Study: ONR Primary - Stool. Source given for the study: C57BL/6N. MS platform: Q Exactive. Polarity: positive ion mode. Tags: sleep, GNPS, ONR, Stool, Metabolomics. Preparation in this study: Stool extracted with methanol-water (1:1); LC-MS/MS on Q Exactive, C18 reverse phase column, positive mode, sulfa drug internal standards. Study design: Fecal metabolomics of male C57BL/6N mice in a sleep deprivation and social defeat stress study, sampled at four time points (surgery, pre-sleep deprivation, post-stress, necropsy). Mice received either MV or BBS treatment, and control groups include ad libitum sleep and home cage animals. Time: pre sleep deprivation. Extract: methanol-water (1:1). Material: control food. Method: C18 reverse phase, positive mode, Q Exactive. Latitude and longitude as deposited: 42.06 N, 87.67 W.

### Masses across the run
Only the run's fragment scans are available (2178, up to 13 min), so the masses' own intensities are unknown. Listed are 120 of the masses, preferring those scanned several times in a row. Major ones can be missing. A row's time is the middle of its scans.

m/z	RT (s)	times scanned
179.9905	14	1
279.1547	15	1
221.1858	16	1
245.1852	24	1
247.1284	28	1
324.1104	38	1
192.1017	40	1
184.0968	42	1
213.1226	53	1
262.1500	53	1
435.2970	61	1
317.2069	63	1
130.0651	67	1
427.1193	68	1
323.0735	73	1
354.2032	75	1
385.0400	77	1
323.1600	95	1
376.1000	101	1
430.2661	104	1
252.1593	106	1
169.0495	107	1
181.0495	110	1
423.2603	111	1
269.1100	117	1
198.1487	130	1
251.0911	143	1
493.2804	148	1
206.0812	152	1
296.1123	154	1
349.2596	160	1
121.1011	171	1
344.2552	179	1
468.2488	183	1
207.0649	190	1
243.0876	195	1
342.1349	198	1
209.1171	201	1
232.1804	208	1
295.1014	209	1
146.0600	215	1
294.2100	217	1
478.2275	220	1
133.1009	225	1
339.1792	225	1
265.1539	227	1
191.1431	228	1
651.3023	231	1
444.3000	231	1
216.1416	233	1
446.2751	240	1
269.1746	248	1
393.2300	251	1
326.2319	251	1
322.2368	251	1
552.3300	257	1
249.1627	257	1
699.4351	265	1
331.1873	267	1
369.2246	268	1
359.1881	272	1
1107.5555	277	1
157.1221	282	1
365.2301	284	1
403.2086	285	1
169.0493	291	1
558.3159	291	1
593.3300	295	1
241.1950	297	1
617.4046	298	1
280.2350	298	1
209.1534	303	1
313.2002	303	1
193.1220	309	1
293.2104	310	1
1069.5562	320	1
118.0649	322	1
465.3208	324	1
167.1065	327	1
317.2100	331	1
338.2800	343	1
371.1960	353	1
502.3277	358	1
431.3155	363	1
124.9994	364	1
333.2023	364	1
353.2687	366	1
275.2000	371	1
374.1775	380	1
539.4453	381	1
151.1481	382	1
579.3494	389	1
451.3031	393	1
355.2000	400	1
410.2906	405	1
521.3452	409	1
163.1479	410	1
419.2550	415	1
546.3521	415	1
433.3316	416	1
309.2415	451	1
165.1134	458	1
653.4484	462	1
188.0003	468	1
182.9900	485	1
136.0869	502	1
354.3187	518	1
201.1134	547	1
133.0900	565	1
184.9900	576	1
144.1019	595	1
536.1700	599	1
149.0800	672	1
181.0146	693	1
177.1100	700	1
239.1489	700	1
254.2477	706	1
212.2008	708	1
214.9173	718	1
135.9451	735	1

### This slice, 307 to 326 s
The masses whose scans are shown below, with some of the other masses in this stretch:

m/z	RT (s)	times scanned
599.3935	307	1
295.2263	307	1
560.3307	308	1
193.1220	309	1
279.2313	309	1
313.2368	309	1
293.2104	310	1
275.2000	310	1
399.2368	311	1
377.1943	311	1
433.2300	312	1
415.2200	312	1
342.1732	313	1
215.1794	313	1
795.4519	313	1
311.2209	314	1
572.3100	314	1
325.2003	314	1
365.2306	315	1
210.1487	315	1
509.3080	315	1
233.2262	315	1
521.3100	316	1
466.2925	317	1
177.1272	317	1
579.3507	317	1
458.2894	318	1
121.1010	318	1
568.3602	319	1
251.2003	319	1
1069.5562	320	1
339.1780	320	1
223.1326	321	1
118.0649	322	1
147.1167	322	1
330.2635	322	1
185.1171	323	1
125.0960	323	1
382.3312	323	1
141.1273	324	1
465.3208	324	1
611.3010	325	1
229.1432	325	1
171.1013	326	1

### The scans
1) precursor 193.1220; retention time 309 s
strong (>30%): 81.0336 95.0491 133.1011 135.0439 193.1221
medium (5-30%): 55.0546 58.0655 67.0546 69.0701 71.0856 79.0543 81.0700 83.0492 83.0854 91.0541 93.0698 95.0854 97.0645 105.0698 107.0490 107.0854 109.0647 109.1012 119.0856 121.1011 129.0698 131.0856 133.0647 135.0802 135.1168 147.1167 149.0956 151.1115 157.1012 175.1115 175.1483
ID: The ion is C12H17O2+.
Peaks:
  55.0546 C4H7+ (loss of C8H10O2)
  67.0546 C5H7+ (loss of C7H10O2)
  69.0701 C5H9+ (loss of C7H8O2)
  71.0856 C5H11+ (loss of C7H6O2)
  79.0543 C6H7+ (loss of C6H10O2)
  81.0336 C5H5O+ (loss of C7H12O)
  81.0700 C6H9+ (loss of C6H8O2)
  83.0492 C5H7O+ (loss of C7H10O)
  83.0854 C6H11+ (loss of C6H6O2)
  91.0541 C7H7+ (loss of C5H10O2)
  93.0698 C7H9+ (loss of C5H8O2)
  95.0491 C6H7O+ (loss of C6H10O)
  95.0854 C7H11+ (loss of C5H6O2)
  97.0645 C6H9O+ (loss of C6H8O)
  105.0698 C8H9+ (loss of C4H8O2)
  107.0490 C7H7O+ (loss of C5H10O)
  107.0854 C8H11+ (loss of C4H6O2)
  109.0647 C7H9O+ (loss of C5H8O)
  109.1012 C8H13+ (loss of C4H4O2)
  119.0856 C9H11+ (loss of C3H6O2)
  121.1011 C9H13+ (loss of C3H4O2)
  129.0698 C10H9+
  131.0856 C10H11+ (loss of C2H6O2)
  133.0647 C9H9O+ (loss of C3H8O)
  133.1011 C10H13+ (loss of C2H4O2)
  135.0439 C8H7O2+ (loss of C4H10)
  135.0802 C9H11O+ (loss of C3H6O)
  135.1168 C10H15+ (loss of C2H2O2)
  147.1167 C11H15+ (loss of CH2O2)
  149.0956 C10H13O+ (loss of C2H4O)
  151.1115 C10H15O+ (loss of C2H2O)
  157.1012 C12H13+ (loss of 2 H2O)
  175.1115 C12H15O+ (loss of H2O)
  193.1221 C12H17O2+ (precursor)

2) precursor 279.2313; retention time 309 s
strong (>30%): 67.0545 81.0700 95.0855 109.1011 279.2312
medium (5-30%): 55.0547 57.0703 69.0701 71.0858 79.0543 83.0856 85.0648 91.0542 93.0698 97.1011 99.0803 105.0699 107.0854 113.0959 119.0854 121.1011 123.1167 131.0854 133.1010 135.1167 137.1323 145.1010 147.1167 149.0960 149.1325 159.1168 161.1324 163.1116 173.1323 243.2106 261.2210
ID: The ion is C18H31O2+. Class: Fatty Acyls.
Peaks:
  55.0547 C4H7+
  57.0703 C4H9+
  67.0545 C5H7+
  69.0701 C5H9+
  71.0858 C5H11+
  79.0543 C6H7+
  81.0700 C6H9+ (loss of C12H22O2)
  83.0856 C6H11+ (loss of C12H20O2)
  85.0648 C5H9O+ (loss of C13H22O)
  91.0542 C7H7+ (loss of C11H24O2)
  93.0698 C7H9+ (loss of C11H22O2)
  95.0855 C7H11+ (loss of C11H20O2)
  97.1011 C7H13+ (loss of C11H18O2)
  99.0803 C6H11O+ (loss of C12H20O)
  105.0699 C8H9+ (loss of C10H22O2)
  107.0854 C8H11+ (loss of C10H20O2)
  109.1011 C8H13+ (loss of C10H18O2)
  113.0959 C7H13O+ (loss of C11H18O)
  119.0854 C9H11+ (loss of C9H20O2)
  121.1011 C9H13+ (loss of C9H18O2)
  123.1167 C9H15+ (loss of C9H16O2)
  131.0854 C10H11+
  133.1010 C10H13+ (loss of C8H18O2)
  135.1167 C10H15+ (loss of C8H16O2)
  137.1323 C10H17+ (loss of C8H14O2)
  145.1010 C11H13+
  147.1167 C11H15+ (loss of C7H16O2)
  149.0960 C10H13O+ (loss of C8H18O)
  149.1325 C11H17+ (loss of C7H14O2)
  161.1324 C12H17+ (loss of C6H14O2)
  163.1116 C11H15O+ (loss of C7H16O)
  243.2106 C18H27+ (loss of 2 H2O)
  261.2210 C18H29O+ (loss of H2O)
  279.2312 C18H31O2+ (precursor)

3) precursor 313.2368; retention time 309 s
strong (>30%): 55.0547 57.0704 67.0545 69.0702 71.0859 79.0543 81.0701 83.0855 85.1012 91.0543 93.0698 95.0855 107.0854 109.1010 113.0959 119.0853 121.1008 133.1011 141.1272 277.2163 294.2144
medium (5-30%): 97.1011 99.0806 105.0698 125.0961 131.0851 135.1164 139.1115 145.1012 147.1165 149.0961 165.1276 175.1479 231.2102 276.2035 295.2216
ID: The ion is C18H33O4+.
Peaks:
  55.0547 C4H7+
  57.0704 C4H9+
  67.0545 C5H7+
  69.0702 C5H9+
  71.0859 C5H11+
  79.0543 C6H7+
  81.0701 C6H9+
  83.0855 C6H11+
  85.1012 C6H13+
  91.0543 C7H7+
  93.0698 C7H9+
  95.0855 C7H11+
  97.1011 C7H13+
  99.0806 C6H11O+
  105.0698 C8H9+
  107.0854 C8H11+
  109.1010 C8H13+
  113.0959 C7H13O+
  119.0853 C9H11+
  121.1008 C9H13+ (loss of C9H20O4)
  125.0961 C8H13O+ (loss of C10H20O3)
  131.0851 C10H11+
  133.1011 C10H13+
  135.1164 C10H15+ (loss of C8H18O4)
  139.1115 C9H15O+ (loss of C9H18O3)
  141.1272 C9H17O+ (loss of C9H16O3)
  145.1012 C11H13+
  147.1165 C11H15+
  149.0961 C10H13O+
  165.1276 C11H17O+ (loss of C7H16O3)
  231.2102 C17H27+
  277.2163 C18H29O2+ (loss of 2 H2O)

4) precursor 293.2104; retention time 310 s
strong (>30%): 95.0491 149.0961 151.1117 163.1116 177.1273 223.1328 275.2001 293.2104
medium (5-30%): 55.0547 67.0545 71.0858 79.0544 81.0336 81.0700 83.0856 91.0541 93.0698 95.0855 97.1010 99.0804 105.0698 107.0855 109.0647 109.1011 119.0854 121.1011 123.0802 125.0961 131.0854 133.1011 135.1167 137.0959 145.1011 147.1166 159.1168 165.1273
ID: The ion is C18H29O3+.
Peaks:
  55.0547 C4H7+
  67.0545 C5H7+
  71.0858 C5H11+
  79.0544 C6H7+
  81.0336 C5H5O+
  81.0700 C6H9+
  83.0856 C6H11+
  91.0541 C7H7+
  93.0698 C7H9+
  95.0491 C6H7O+ (loss of C12H22O2)
  95.0855 C7H11+ (loss of C11H18O3)
  97.1010 C7H13+ (loss of C11H16O3)
  99.0804 C6H11O+ (loss of C12H18O2)
  105.0698 C8H9+ (loss of C10H20O3)
  107.0855 C8H11+ (loss of C10H18O3)
  109.0647 C7H9O+ (loss of C11H20O2)
  109.1011 C8H13+ (loss of C10H16O3)
  119.0854 C9H11+ (loss of C9H18O3)
  121.1011 C9H13+ (loss of C9H16O3)
  123.0802 C8H11O+ (loss of C10H18O2)
  125.0961 C8H13O+ (loss of C10H16O2)
  131.0854 C10H11+ (loss of C8H18O3)
  133.1011 C10H13+ (loss of C8H16O3)
  135.1167 C10H15+ (loss of C8H14O3)
  137.0959 C9H13O+ (loss of C9H16O2)
  145.1011 C11H13+ (loss of C7H16O3)
  147.1166 C11H15+ (loss of C7H14O3)
  149.0961 C10H13O+ (loss of C8H16O2)
  151.1117 C10H15O+ (loss of C8H14O2)
  159.1168 C12H15+ (loss of C6H14O3)
  163.1116 C11H15O+ (loss of C7H14O2)
  165.1273 C11H17O+ (loss of C7H12O2)
  177.1273 C12H17O+ (loss of C6H12O2)
  223.1328 C13H19O3+ (loss of C5H10)
  275.2001 C18H27O2+ (loss of H2O)
  293.2104 C18H29O3+ (precursor)

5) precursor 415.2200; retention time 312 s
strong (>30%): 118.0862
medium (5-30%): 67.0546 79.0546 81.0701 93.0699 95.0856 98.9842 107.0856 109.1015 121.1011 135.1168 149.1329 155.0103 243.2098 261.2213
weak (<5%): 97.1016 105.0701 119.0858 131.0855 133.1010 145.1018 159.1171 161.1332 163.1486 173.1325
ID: By mass alone: 149.1329 C11H17+, 135.1168 C10H15+, 121.1011 C9H13+, 118.0862 C5H12NO2+, 109.1015 C8H13+, 107.0856 C8H11+, 95.0856 C7H11+, 93.0699 C7H9+, 81.0701 C6H9+, 79.0546 C6H7+, 67.0546 C5H7+. Candidate ion formulas, none certain: C21H32N2NaO5+ 0.13.

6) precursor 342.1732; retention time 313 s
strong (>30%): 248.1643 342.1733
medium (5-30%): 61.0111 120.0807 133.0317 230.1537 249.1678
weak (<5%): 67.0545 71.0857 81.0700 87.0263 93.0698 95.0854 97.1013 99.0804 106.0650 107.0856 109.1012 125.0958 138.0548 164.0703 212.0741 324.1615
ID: Ion formula probably C17H28NO4S+.
Peaks:
  61.0111 C2H5S+
  87.0263 C4H7S+
  120.0807 C8H10N+
  133.0317 C5H9O2S+
  164.0703 C9H10NO2+ (loss of C8H18O2S)
  230.1537 C15H20NO+
  248.1643 C15H22NO2+ (loss of C2H6O2S)
  342.1733 C17H28NO4S+ (precursor)

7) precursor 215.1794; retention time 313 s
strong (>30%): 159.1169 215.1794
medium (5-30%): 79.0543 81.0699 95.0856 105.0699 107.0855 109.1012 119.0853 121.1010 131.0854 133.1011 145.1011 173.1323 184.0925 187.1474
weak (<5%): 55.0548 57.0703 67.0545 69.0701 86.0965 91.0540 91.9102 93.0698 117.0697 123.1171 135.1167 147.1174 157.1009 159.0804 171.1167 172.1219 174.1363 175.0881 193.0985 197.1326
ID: Level 4: C16H23+.
Peaks:
  55.0548 C4H7+ (loss of C12H16)
  57.0703 C4H9+ (loss of C12H14)
  67.0545 C5H7+ (loss of C11H16)
  69.0701 C5H9+ (loss of C11H14)
  79.0543 C6H7+ (loss of C10H16)
  81.0699 C6H9+ (loss of C10H14)
  91.0540 C7H7+ (loss of C9H16)
  93.0698 C7H9+ (loss of C9H14)
  95.0856 C7H11+ (loss of C9H12)
  105.0699 C8H9+ (loss of C8H14)
  107.0855 C8H11+ (loss of C8H12)
  109.1012 C8H13+ (loss of C8H10)
  117.0697 C9H9+ (loss of C7H14)
  119.0853 C9H11+ (loss of C7H12)
  121.1010 C9H13+ (loss of C7H10)
  131.0854 C10H11+ (loss of C6H12)
  133.1011 C10H13+ (loss of C6H10)
  135.1167 C10H15+ (loss of C6H8)
  145.1011 C11H13+ (loss of C5H10)
  147.1174 C11H15+ (loss of C5H8)
  157.1009 C12H13+ (loss of C4H10)
  159.1169 C12H15+ (loss of C4H8)
  171.1167 C13H15+ (loss of C3H8)
  173.1323 C13H17+ (loss of C3H6)
  187.1474 C14H19+ (loss of C2H4)
  215.1794 C16H23+ (precursor)

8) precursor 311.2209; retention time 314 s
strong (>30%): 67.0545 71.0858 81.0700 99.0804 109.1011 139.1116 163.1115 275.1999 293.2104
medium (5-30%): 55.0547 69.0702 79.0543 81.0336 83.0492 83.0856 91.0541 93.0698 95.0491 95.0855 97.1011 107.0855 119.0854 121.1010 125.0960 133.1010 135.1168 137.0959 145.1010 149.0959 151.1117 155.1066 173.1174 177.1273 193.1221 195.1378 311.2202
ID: The ion is C18H31O4+.
Peaks:
  55.0547 C4H7+
  67.0545 C5H7+
  69.0702 C5H9+
  71.0858 C5H11+
  79.0543 C6H7+
  81.0336 C5H5O+
  81.0700 C6H9+
  83.0492 C5H7O+
  83.0856 C6H11+
  91.0541 C7H7+
  93.0698 C7H9+
  95.0491 C6H7O+
  95.0855 C7H11+
  97.1011 C7H13+
  99.0804 C6H11O+
  107.0855 C8H11+
  109.1011 C8H13+
  119.0854 C9H11+ (loss of C9H20O4)
  121.1010 C9H13+ (loss of C9H18O4)
  125.0960 C8H13O+ (loss of C10H18O3)
  133.1010 C10H13+ (loss of C8H18O4)
  135.1168 C10H15+ (loss of C8H16O4)
  137.0959 C9H13O+ (loss of C9H18O3)
  139.1116 C9H15O+ (loss of C9H16O3)
  145.1010 C11H13+
  149.0959 C10H13O+ (loss of C8H18O3)
  151.1117 C10H15O+ (loss of C8H16O3)
  155.1066 C9H15O2+ (loss of C9H16O2)
  163.1115 C11H15O+ (loss of C7H16O3)
  173.1174 C9H17O3+ (loss of C9H14O)
  177.1273 C12H17O+ (loss of C6H14O3)
  193.1221 C12H17O2+ (loss of C6H14O2)
  195.1378 C12H19O2+ (loss of C6H12O2)
  275.1999 C18H27O2+ (loss of 2 H2O)
  293.2104 C18H29O3+ (loss of H2O)
  311.2202 C18H31O4+ (precursor)

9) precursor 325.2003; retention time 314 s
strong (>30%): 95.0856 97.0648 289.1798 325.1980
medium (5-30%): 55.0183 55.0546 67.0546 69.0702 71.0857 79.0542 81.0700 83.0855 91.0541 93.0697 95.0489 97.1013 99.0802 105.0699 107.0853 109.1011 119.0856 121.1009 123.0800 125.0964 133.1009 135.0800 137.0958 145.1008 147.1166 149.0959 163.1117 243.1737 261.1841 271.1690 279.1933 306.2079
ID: The ion is C18H29O5+.
Peaks:
  55.0183 C3H3O+
  55.0546 C4H7+
  67.0546 C5H7+
  69.0702 C5H9+
  71.0857 C5H11+
  79.0542 C6H7+
  81.0700 C6H9+
  83.0855 C6H11+
  91.0541 C7H7+
  93.0697 C7H9+
  95.0489 C6H7O+
  95.0856 C7H11+
  97.0648 C6H9O+
  97.1013 C7H13+
  99.0802 C6H11O+
  105.0699 C8H9+
  107.0853 C8H11+
  109.1011 C8H13+
  119.0856 C9H11+
  121.1009 C9H13+
  123.0800 C8H11O+
  125.0964 C8H13O+
  133.1009 C10H13+ (loss of C8H16O5)
  135.0800 C9H11O+ (loss of C9H18O4)
  137.0958 C9H13O+ (loss of C9H16O4)
  145.1008 C11H13+ (loss of C7H16O5)
  147.1166 C11H15+ (loss of C7H14O5)
  149.0959 C10H13O+ (loss of C8H16O4)
  163.1117 C11H15O+ (loss of C7H14O4)
  243.1737 C17H23O+
  261.1841 C17H25O2+ (loss of CH2O2 + H2O)
  271.1690 C18H23O2+ (loss of 3 H2O)
  289.1798 C18H25O3+ (loss of 2 H2O)
  325.1980 C18H29O5+ (precursor)

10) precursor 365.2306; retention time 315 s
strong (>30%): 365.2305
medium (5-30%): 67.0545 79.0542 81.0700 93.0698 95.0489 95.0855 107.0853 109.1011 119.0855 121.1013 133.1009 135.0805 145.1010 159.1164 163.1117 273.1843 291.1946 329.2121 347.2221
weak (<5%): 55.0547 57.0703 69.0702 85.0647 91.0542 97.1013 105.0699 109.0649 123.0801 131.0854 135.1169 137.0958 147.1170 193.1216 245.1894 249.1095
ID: The ion is C21H33O5+.
Peaks:
  55.0547 C4H7+
  57.0703 C4H9+
  67.0545 C5H7+
  69.0702 C5H9+
  79.0542 C6H7+
  81.0700 C6H9+
  85.0647 C5H9O+
  91.0542 C7H7+
  93.0698 C7H9+
  95.0489 C6H7O+
  95.0855 C7H11+
  97.1013 C7H13+
  105.0699 C8H9+
  107.0853 C8H11+
  109.0649 C7H9O+
  109.1011 C8H13+
  119.0855 C9H11+
  121.1013 C9H13+
  123.0801 C8H11O+
  131.0854 C10H11+
  133.1009 C10H13+
  135.0805 C9H11O+
  135.1169 C10H15+
  137.0958 C9H13O+
  145.1010 C11H13+
  147.1170 C11H15+
  159.1164 C12H15+
  163.1117 C11H15O+
  193.1216 C12H17O2+ (loss of C9H16O3)
  245.1894 C17H25O+ (loss of C4H8O4)
  273.1843 C18H25O2+ (loss of C3H8O3)
  291.1946 C18H27O3+ (loss of C3H6O2)
  329.2121 C21H29O3+ (loss of 2 H2O)
  347.2221 C21H31O4+ (loss of H2O)
  365.2305 C21H33O5+ (precursor)

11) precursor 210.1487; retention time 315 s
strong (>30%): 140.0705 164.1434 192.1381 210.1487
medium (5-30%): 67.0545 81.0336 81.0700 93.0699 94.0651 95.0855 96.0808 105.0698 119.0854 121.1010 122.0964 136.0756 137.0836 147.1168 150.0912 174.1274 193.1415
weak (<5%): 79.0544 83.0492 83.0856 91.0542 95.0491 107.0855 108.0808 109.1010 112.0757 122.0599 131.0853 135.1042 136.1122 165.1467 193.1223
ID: Ion C12H20NO2+, likely [M+H]+ of C12H19NO2; structure open.
Peaks:
  67.0545 C5H7+ (loss of C7H13NO2)
  79.0544 C6H7+ (loss of C6H13NO2)
  81.0336 C5H5O+ (loss of C7H15NO)
  81.0700 C6H9+ (loss of C6H11NO2)
  83.0856 C6H11+ (loss of C6H9NO2)
  91.0542 C7H7+ (loss of C5H13NO2)
  93.0699 C7H9+ (loss of C5H11NO2)
  94.0651 C6H8N+ (loss of C6H12O2)
  95.0491 C6H7O+ (loss of C6H13NO)
  95.0855 C7H11+ (loss of C5H9NO2)
  96.0808 C6H10N+ (loss of C6H10O2)
  105.0698 C8H9+ (loss of C4H11NO2)
  107.0855 C8H11+ (loss of C4H9NO2)
  119.0854 C9H11+ (loss of C3H9NO2)
  121.1010 C9H13+ (loss of C3H7NO2)
  122.0964 C8H12N+ (loss of C4H8O2)
  136.0756 C8H10NO+ (loss of C4H10O)
  137.0836 C8H11NO+•
  140.0705 C7H10NO2+ (loss of C5H10)
  147.1168 C11H15+ (loss of CH5NO2)
  150.0912 C9H12NO+ (loss of C3H8O)
  164.1434 C11H18N+ (loss of CH2O2)
  174.1274 C12H16N+ (loss of 2 H2O)
  192.1381 C12H18NO+ (loss of H2O)
  210.1487 C12H20NO2+ (precursor)

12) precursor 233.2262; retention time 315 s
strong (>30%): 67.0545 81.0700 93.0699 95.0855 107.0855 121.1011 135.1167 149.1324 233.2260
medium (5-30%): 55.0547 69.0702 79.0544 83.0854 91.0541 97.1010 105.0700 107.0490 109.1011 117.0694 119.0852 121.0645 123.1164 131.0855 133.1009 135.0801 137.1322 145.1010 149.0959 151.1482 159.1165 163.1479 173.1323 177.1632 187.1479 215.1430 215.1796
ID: The ion is C17H29+.
Peaks:
  55.0547 C4H7+ (loss of C13H22)
  67.0545 C5H7+ (loss of C12H22)
  69.0702 C5H9+ (loss of C12H20)
  79.0544 C6H7+ (loss of C11H22)
  81.0700 C6H9+ (loss of C11H20)
  83.0854 C6H11+ (loss of C11H18)
  91.0541 C7H7+ (loss of C10H22)
  93.0699 C7H9+ (loss of C10H20)
  95.0855 C7H11+ (loss of C10H18)
  97.1010 C7H13+ (loss of C10H16)
  105.0700 C8H9+ (loss of C9H20)
  107.0855 C8H11+ (loss of C9H18)
  109.1011 C8H13+ (loss of C9H16)
  119.0852 C9H11+ (loss of C8H18)
  121.1011 C9H13+ (loss of C8H16)
  123.1164 C9H15+ (loss of C8H14)
  133.1009 C10H13+ (loss of C7H16)
  135.1167 C10H15+ (loss of C7H14)
  137.1322 C10H17+ (loss of C7H12)
  149.1324 C11H17+ (loss of C6H12)
  151.1482 C11H19+ (loss of C6H10)
  163.1479 C12H19+ (loss of C5H10)
  177.1632 C13H21+ (loss of C4H8)
  233.2260 C17H29+ (precursor)

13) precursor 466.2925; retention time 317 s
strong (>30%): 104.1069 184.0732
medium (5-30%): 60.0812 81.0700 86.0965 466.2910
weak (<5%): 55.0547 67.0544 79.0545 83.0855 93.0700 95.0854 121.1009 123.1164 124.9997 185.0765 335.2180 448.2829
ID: Lipid: LPC 14:1 (C22H44NO7P, [M+H]+).
Peaks:
  55.0547 C4H7+
  60.0812 C3H10N+
  79.0545 C6H7+
  81.0700 C6H9+
  86.0965 C5H12N+
  93.0700 C7H9+
  95.0854 C7H11+
  104.1069 C5H14NO+
  124.9997 C2H6O4P+
  184.0732 C5H15NO4P+
  448.2829 C22H43NO6P+ (loss of H2O)
  466.2910 C22H45NO7P+ (precursor)

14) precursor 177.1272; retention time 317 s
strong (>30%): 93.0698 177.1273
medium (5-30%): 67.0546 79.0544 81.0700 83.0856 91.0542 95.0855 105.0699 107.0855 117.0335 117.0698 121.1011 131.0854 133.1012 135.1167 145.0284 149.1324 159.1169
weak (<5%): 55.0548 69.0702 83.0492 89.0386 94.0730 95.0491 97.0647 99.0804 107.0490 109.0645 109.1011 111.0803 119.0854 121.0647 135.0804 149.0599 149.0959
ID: The ion is C12H17O+.
Peaks:
  55.0548 C4H7+ (loss of C8H10O)
  67.0546 C5H7+ (loss of C7H10O)
  69.0702 C5H9+ (loss of C7H8O)
  79.0544 C6H7+ (loss of C6H10O)
  81.0700 C6H9+ (loss of C6H8O)
  83.0492 C5H7O+ (loss of C7H10)
  83.0856 C6H11+ (loss of C6H6O)
  89.0386 C7H5+ (loss of C5H12O)
  91.0542 C7H7+ (loss of C5H10O)
  93.0698 C7H9+ (loss of C5H8O)
  95.0491 C6H7O+ (loss of C6H10)
  95.0855 C7H11+ (loss of C5H6O)
  97.0647 C6H9O+ (loss of C6H8)
  99.0804 C6H11O+ (loss of C6H6)
  105.0699 C8H9+ (loss of C4H8O)
  107.0490 C7H7O+ (loss of C5H10)
  107.0855 C8H11+ (loss of C4H6O)
  109.0645 C7H9O+ (loss of C5H8)
  111.0803 C7H11O+ (loss of C5H6)
  117.0698 C9H9+ (loss of C3H8O)
  119.0854 C9H11+ (loss of C3H6O)
  121.0647 C8H9O+ (loss of C4H8)
  121.1011 C9H13+ (loss of C3H4O)
  131.0854 C10H11+ (loss of C2H6O)
  133.1012 C10H13+ (loss of C2H4O)
  135.0804 C9H11O+ (loss of C3H6)
  135.1167 C10H15+ (loss of C2H2O)
  149.0959 C10H13O+ (loss of C2H4)
  149.1324 C11H17+ (loss of CO)
  159.1169 C12H15+ (loss of H2O)
  177.1273 C12H17O+ (precursor)

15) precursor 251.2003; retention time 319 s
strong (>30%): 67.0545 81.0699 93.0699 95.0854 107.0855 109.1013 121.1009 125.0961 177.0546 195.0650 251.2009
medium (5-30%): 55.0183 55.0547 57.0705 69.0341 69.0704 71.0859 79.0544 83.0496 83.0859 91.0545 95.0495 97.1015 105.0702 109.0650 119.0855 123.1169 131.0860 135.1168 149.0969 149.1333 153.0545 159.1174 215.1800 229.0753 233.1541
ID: The ion is C16H27O2+.
Peaks:
  55.0183 C3H3O+ (loss of C13H24O)
  55.0547 C4H7+ (loss of C12H20O2)
  57.0705 C4H9+ (loss of C12H18O2)
  67.0545 C5H7+ (loss of C11H20O2)
  69.0341 C4H5O+ (loss of C12H22O)
  69.0704 C5H9+ (loss of C11H18O2)
  71.0859 C5H11+ (loss of C11H16O2)
  79.0544 C6H7+ (loss of C10H20O2)
  81.0699 C6H9+ (loss of C10H18O2)
  83.0496 C5H7O+ (loss of C11H20O)
  83.0859 C6H11+ (loss of C10H16O2)
  91.0545 C7H7+ (loss of C9H20O2)
  93.0699 C7H9+ (loss of C9H18O2)
  95.0495 C6H7O+ (loss of C10H20O)
  95.0854 C7H11+ (loss of C9H16O2)
  97.1015 C7H13+ (loss of C9H14O2)
  105.0702 C8H9+ (loss of C8H18O2)
  107.0855 C8H11+ (loss of C8H16O2)
  109.0650 C7H9O+ (loss of C9H18O)
  109.1013 C8H13+ (loss of C8H14O2)
  119.0855 C9H11+ (loss of C7H16O2)
  121.1009 C9H13+ (loss of C7H14O2)
  123.1169 C9H15+ (loss of C7H12O2)
  125.0961 C8H13O+ (loss of C8H14O)
  131.0860 C10H11+
  135.1168 C10H15+ (loss of C6H12O2)
  149.0969 C10H13O+ (loss of C6H14O)
  149.1333 C11H17+ (loss of C5H10O2)
  215.1800 C16H23+ (loss of 2 H2O)
  251.2009 C16H27O2+ (precursor)

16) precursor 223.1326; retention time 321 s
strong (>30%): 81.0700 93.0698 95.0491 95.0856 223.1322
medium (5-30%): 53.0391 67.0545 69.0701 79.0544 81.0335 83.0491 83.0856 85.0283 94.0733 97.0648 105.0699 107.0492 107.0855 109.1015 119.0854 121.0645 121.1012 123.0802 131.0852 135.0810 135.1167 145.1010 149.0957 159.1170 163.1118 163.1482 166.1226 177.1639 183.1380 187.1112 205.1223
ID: Ion C13H19O3+, likely [M+H]+ of C13H18O3; structure open.
Peaks:
  53.0391 C4H5+ (loss of C9H14O3)
  67.0545 C5H7+ (loss of C8H12O3)
  69.0701 C5H9+ (loss of C8H10O3)
  79.0544 C6H7+ (loss of C7H12O3)
  81.0335 C5H5O+ (loss of C8H14O2)
  81.0700 C6H9+ (loss of C7H10O3)
  83.0491 C5H7O+ (loss of C8H12O2)
  83.0856 C6H11+ (loss of C7H8O3)
  85.0283 C4H5O2+ (loss of C9H14O)
  93.0698 C7H9+ (loss of C6H10O3)
  95.0491 C6H7O+ (loss of C7H12O2)
  95.0856 C7H11+ (loss of C6H8O3)
  97.0648 C6H9O+ (loss of C7H10O2)
  105.0699 C8H9+ (loss of C5H10O3)
  107.0492 C7H7O+ (loss of C6H12O2)
  107.0855 C8H11+ (loss of C5H8O3)
  109.1015 C8H13+ (loss of C5H6O3)
  119.0854 C9H11+ (loss of C4H8O3)
  121.0645 C8H9O+ (loss of C5H10O2)
  121.1012 C9H13+ (loss of C4H6O3)
  123.0802 C8H11O+ (loss of C5H8O2)
  131.0852 C10H11+ (loss of C3H8O3)
  135.0810 C9H11O+ (loss of C4H8O2)
  135.1167 C10H15+ (loss of C3H4O3)
  145.1010 C11H13+ (loss of C2H6O3)
  149.0957 C10H13O+ (loss of C3H6O2)
  159.1170 C12H15+ (loss of CH2O2 + H2O)
  163.1118 C11H15O+ (loss of C2H4O2)
  187.1112 C13H15O+ (loss of 2 H2O)
  205.1223 C13H17O2+ (loss of H2O)
  223.1322 C13H19O3+ (precursor)

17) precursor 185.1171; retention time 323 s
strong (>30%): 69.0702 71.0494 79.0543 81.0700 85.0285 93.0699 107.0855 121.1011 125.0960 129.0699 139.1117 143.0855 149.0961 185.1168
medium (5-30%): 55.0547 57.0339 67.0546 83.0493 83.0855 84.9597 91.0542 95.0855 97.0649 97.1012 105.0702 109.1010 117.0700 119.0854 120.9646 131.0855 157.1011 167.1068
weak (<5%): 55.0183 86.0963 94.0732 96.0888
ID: Ion C10H17O3+, likely [M+H]+ of C10H16O3; structure open.
Peaks:
  55.0183 C3H3O+ (loss of C7H14O2)
  55.0547 C4H7+ (loss of C6H10O3)
  57.0339 C3H5O+ (loss of C7H12O2)
  67.0546 C5H7+ (loss of C5H10O3)
  69.0702 C5H9+ (loss of C5H8O3)
  71.0494 C4H7O+ (loss of C6H10O2)
  79.0543 C6H7+ (loss of C4H10O3)
  81.0700 C6H9+ (loss of C4H8O3)
  83.0493 C5H7O+ (loss of C5H10O2)
  83.0855 C6H11+ (loss of C4H6O3)
  85.0285 C4H5O2+ (loss of C6H12O)
  91.0542 C7H7+
  93.0699 C7H9+ (loss of C3H8O3)
  95.0855 C7H11+ (loss of C3H6O3)
  97.0649 C6H9O+ (loss of C4H8O2)
  97.1012 C7H13+ (loss of C3H4O3)
  105.0702 C8H9+
  107.0855 C8H11+ (loss of C2H6O3)
  109.1010 C8H13+ (loss of C2H4O3)
  117.0700 C9H9+
  119.0854 C9H11+
  121.1011 C9H13+ (loss of CH2O2 + H2O)
  125.0960 C8H13O+ (loss of C2H4O2)
  131.0855 C10H11+ (loss of 3 H2O)
  139.1117 C9H15O+ (loss of CH2O2)
  149.0961 C10H13O+ (loss of 2 H2O)
  167.1068 C10H15O2+ (loss of H2O)
  185.1168 C10H17O3+ (precursor)

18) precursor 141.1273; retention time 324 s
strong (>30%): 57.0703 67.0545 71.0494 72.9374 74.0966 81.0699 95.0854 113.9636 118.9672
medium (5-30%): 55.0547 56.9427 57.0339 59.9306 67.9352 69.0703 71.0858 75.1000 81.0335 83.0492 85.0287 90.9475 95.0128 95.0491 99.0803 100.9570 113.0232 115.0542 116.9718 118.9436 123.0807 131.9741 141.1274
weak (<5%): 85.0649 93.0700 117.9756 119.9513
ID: Ion C9H17O+, likely [M+H]+ of C9H16O; structure open.

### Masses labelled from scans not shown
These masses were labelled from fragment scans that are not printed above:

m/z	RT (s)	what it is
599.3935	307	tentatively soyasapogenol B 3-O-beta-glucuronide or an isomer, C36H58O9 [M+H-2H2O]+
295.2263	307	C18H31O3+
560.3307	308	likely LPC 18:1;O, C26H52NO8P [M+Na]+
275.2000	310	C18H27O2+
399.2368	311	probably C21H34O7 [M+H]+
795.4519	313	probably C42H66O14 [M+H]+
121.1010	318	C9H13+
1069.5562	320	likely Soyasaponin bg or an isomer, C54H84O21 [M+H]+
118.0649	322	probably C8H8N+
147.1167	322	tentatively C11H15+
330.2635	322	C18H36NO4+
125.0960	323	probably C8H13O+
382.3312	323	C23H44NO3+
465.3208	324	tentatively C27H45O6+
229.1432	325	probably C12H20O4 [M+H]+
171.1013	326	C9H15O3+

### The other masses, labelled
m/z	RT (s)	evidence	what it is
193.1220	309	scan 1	C12H17O2+
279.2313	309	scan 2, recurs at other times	C18H31O2+ (perhaps background, or a peak's tail)
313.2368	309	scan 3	C18H33O4+
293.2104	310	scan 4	C18H29O3+
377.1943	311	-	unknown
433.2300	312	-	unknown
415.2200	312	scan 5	unknown
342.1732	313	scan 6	tentatively C17H28NO4S+
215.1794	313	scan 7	C16H23+
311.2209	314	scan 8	C18H31O4+
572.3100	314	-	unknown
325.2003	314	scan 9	C18H29O5+
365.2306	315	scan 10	C21H33O5+
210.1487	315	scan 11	probably C12H19NO2 [M+H]+
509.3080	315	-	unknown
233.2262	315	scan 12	C17H29+
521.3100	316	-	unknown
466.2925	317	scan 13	LPC 14:1, C22H44NO7P [M+H]+
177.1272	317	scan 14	C12H17O+
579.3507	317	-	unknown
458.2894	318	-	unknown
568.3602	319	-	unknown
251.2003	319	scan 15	C16H27O2+
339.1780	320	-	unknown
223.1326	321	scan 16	probably C13H18O3 [M+H]+
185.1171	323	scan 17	probably C10H16O3 [M+H]+
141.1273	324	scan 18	probably C9H16O [M+H]+
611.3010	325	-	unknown